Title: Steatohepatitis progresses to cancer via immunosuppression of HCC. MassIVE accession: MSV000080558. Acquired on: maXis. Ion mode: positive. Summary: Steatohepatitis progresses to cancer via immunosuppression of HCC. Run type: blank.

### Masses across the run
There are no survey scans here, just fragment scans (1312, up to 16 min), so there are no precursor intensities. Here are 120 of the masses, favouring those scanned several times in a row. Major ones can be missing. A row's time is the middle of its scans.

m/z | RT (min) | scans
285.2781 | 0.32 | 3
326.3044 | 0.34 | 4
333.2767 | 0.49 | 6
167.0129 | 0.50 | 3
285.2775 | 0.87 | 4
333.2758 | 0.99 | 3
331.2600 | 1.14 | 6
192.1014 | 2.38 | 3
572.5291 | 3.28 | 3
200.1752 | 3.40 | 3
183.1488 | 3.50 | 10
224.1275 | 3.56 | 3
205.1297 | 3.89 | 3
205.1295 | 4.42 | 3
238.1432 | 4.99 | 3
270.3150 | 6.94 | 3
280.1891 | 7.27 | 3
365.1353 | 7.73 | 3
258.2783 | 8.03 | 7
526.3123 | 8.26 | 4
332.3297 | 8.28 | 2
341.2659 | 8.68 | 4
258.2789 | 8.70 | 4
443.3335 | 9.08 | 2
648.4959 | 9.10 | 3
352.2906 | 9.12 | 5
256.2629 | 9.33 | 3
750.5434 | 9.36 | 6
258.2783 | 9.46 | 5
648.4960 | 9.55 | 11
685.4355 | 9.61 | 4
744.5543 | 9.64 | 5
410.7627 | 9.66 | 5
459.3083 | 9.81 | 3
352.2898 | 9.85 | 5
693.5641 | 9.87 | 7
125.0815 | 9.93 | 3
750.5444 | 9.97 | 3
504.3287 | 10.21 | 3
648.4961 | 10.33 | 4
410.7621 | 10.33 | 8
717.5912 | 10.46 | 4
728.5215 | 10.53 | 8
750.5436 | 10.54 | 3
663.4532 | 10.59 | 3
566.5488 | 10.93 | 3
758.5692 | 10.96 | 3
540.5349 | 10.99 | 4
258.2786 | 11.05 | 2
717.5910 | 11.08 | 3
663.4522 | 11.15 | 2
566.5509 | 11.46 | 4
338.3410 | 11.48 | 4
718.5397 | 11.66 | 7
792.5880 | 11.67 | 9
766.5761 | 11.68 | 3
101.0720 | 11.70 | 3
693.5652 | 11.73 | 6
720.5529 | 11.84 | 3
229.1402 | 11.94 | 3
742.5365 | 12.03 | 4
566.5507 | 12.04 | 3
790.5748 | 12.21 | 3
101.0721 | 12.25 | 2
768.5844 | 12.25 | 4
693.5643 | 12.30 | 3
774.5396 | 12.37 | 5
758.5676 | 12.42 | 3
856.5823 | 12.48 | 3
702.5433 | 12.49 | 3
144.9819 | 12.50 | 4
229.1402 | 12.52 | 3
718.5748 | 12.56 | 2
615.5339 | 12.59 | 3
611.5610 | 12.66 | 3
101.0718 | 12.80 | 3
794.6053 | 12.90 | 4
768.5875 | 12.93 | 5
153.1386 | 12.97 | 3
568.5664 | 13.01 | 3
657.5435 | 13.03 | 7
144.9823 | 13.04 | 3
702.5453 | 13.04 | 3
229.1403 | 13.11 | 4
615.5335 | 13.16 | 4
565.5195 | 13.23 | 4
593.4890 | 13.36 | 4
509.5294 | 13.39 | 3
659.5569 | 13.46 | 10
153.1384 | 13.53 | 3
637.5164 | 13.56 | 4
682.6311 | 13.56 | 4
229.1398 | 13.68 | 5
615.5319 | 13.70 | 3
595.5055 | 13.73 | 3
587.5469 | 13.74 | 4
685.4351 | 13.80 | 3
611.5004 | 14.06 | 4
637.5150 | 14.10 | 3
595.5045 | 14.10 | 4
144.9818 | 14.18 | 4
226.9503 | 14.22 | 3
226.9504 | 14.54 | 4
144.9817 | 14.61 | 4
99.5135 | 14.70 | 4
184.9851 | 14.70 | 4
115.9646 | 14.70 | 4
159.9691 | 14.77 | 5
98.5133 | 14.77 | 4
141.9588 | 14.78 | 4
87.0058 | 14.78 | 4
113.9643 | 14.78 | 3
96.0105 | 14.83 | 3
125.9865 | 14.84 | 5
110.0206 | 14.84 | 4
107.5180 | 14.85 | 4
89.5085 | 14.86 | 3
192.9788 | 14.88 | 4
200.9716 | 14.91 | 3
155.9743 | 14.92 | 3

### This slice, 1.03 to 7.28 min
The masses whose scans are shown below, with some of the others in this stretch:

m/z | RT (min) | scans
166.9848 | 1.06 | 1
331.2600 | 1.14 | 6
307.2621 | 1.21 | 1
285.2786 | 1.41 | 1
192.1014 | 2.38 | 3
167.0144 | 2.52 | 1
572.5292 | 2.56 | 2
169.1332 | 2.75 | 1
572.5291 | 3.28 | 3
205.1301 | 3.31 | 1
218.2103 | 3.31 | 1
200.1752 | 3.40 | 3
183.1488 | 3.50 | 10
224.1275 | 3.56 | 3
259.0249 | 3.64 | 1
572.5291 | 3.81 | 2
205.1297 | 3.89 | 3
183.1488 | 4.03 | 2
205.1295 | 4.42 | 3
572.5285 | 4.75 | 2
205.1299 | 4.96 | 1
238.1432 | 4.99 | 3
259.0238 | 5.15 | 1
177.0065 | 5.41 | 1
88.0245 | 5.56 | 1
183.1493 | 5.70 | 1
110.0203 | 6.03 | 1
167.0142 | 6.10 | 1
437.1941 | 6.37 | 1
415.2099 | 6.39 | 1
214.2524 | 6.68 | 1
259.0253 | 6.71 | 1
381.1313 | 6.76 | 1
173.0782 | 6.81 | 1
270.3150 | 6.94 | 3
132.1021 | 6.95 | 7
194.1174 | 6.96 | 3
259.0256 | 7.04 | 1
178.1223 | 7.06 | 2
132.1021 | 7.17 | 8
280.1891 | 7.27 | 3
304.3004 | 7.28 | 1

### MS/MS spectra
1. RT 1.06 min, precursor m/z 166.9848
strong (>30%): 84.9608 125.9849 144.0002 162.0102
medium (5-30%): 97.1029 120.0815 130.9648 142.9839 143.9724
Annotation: Reads as inorganic or metal-containing ion.

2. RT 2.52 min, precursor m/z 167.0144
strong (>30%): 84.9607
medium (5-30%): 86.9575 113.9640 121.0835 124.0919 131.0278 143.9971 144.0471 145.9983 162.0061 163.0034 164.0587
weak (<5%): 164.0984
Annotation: Reads as inorganic or metal-containing ion.

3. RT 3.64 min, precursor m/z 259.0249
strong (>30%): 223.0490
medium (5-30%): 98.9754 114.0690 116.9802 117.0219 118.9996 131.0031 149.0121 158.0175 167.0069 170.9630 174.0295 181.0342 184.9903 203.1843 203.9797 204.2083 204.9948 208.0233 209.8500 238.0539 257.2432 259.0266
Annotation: Mass differences fit HCl to 223.0490, 3 H2O to 204.9948.

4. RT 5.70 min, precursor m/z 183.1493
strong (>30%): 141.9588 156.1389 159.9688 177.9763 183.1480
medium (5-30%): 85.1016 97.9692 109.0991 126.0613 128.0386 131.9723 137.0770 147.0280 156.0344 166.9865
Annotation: Mass differences fit HCN to 156.1389. Tentative composition C10H19N2O+. May be an in-source fragment.

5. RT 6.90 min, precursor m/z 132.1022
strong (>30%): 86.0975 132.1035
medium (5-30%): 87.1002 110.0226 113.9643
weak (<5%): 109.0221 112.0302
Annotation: Mass differences fit CH2O2 to 86.0975. By mass alone: 86.0975 C5H12N+. Often a marker: 86.0975 (leucine or isoleucine immonium); isomers are possible. Formula candidates: C6H14NO2+, score 0.51. The first would be C6H13NO2 as [M+H]+.

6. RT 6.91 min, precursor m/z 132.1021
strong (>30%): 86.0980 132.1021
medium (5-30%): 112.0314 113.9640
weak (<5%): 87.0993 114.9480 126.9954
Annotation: Tentatively Leucine, CC(C)CC(N)C(=O)O or a related isomer (C6H13NO2, [M+H]+). Class: Carboxylic acids and derivatives. A better scan would help confirm this.

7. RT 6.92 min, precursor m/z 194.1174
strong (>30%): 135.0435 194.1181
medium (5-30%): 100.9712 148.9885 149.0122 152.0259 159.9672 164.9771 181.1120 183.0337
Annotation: Mass differences fit C3H9N to 135.0435. Tentative composition C11H16NO2+.

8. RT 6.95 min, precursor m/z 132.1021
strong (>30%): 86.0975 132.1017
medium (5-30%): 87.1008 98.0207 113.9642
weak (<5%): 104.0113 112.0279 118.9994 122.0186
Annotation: Mass differences fit CH2O2 to 86.0975. Likely formula C6H13NO2 ([M+H]+, ion C6H14NO2+). Class: Carboxylic acids and derivatives. A better scan would help confirm this.
Candidates for C6H13NO2 [M+H]+, with the chance of each: Leucine, CC(C)CC(N)C(=O)O, p=23%; other, p=77%

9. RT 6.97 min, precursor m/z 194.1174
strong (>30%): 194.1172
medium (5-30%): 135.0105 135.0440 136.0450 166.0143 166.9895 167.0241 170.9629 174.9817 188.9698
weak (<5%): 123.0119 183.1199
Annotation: Mass differences fit C3H9N to 135.0440. Tentative composition C11H16NO2+.

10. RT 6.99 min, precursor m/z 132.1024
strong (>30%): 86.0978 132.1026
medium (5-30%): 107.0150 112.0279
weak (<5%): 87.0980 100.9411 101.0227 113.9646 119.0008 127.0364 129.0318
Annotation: Mass differences fit CH2O2 to 86.0978. Tentatively Leucine, CC(C)CC(N)C(=O)O or a related isomer (C6H13NO2, [M+H]+). Class: Carboxylic acids and derivatives. A better scan would help confirm this.

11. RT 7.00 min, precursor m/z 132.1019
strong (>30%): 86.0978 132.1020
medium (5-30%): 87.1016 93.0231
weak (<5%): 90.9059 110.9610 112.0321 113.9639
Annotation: Tentatively Leucine, CC(C)CC(N)C(=O)O or a related isomer (C6H13NO2, [M+H]+). Class: Carboxylic acids and derivatives. A better scan would help confirm this.

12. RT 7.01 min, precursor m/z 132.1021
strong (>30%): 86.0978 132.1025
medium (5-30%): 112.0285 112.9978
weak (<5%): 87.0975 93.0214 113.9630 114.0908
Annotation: Tentatively Leucine, CC(C)CC(N)C(=O)O or a related isomer (C6H13NO2, [M+H]+). Class: Carboxylic acids and derivatives.

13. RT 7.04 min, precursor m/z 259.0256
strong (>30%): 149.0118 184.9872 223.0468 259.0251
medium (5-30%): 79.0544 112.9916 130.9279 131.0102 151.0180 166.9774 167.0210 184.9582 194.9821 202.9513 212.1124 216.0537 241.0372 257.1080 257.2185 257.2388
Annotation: Mass differences fit HCl to 223.0468. By mass alone: 79.0544 C6H7+.

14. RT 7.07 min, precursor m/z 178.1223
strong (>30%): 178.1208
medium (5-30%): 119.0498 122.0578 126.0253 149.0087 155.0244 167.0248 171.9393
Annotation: Mass differences fit C3H9N to 119.0498. The ion is C11H16NO+. A better scan would help confirm this.

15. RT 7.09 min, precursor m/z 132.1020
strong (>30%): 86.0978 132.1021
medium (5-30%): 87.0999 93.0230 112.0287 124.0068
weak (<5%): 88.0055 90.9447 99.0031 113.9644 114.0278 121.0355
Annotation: Tentatively Leucine, CC(C)CC(N)C(=O)O or a related isomer (C6H13NO2, [M+H]+). Class: Carboxylic acids and derivatives. A better scan would help confirm this.

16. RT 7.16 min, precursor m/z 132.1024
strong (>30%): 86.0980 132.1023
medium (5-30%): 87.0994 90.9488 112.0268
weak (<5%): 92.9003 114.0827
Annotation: Mass differences fit CH2O2 to 86.0980. Likely formula C6H13NO2 ([M+H]+, ion C6H14NO2+). Class: Carboxylic acids and derivatives. A better scan would help confirm this.
Candidates for C6H13NO2 [M+H]+, with the chance of each: Leucine, CC(C)CC(N)C(=O)O, p=41%; Isoleucine, CCC(C)C(N)C(=O)O, p=8%; other, p=51%

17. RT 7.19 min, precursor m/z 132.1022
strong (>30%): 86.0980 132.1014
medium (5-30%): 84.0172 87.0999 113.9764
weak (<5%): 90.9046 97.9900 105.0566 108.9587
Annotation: Likely formula C6H13NO2 ([M+H]+, ion C6H14NO2+). Class: Carboxylic acids and derivatives. A better scan would help confirm this.
Candidates for C6H13NO2 [M+H]+, with the chance of each: Leucine, CC(C)CC(N)C(=O)O, p=41%; Isoleucine, CCC(C)C(N)C(=O)O, p=8%; other, p=51%

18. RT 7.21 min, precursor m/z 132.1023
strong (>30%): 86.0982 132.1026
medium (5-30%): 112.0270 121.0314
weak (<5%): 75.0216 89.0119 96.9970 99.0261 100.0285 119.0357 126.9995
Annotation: The ion is C6H14NO2+. A better scan would help confirm this.

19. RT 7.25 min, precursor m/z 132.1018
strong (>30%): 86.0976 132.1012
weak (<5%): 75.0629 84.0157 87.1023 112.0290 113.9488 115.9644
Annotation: Likely formula C6H13NO2 ([M+H]+, ion C6H14NO2+). Class: Carboxylic acids and derivatives. A better scan would help confirm this.
Candidates for C6H13NO2 [M+H]+, with the chance of each: Leucine, CC(C)CC(N)C(=O)O, p=19%; Isoleucine, CCC(C)C(N)C(=O)O, p=4%; other, p=77%

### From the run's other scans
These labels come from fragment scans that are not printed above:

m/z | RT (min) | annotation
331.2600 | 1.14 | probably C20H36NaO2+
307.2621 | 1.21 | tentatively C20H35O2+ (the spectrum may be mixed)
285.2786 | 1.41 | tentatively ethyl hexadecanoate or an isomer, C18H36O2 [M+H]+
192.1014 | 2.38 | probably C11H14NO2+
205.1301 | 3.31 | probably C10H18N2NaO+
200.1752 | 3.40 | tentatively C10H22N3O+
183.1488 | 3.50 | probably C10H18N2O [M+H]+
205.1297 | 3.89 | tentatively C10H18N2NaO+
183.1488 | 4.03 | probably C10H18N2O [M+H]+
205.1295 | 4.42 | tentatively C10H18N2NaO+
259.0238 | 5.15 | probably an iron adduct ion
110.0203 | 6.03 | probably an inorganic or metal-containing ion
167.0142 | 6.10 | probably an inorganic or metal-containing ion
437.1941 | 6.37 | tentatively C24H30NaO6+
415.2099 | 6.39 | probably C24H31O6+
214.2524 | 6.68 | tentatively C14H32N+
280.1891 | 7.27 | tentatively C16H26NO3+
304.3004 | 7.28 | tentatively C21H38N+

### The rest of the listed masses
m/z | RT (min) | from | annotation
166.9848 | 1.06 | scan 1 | probably an inorganic or metal-containing ion
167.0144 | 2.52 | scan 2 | probably an inorganic or metal-containing ion
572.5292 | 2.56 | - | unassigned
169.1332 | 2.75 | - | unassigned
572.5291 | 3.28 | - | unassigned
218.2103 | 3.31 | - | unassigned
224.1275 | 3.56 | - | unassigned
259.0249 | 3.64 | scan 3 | unassigned
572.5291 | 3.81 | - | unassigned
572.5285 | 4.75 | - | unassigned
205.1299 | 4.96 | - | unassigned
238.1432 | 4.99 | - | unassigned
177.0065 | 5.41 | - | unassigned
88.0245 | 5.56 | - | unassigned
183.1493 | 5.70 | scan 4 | tentatively C10H19N2O+
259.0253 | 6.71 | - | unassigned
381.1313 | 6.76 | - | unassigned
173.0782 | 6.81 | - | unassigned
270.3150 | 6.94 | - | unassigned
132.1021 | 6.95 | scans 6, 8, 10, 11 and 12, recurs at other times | tentatively Leucine or an isomer, C6H13NO2 [M+H]+ (perhaps background, or a peak's tail)
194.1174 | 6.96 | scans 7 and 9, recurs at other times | tentatively C11H16NO2+ (perhaps background, or a peak's tail)
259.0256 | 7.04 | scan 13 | unassigned
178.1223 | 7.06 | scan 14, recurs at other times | probably C11H16NO+ (perhaps background, or a peak's tail)
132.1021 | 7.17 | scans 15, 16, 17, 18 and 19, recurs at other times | tentatively Leucine or an isomer, C6H13NO2 [M+H]+ (perhaps background, or a peak's tail)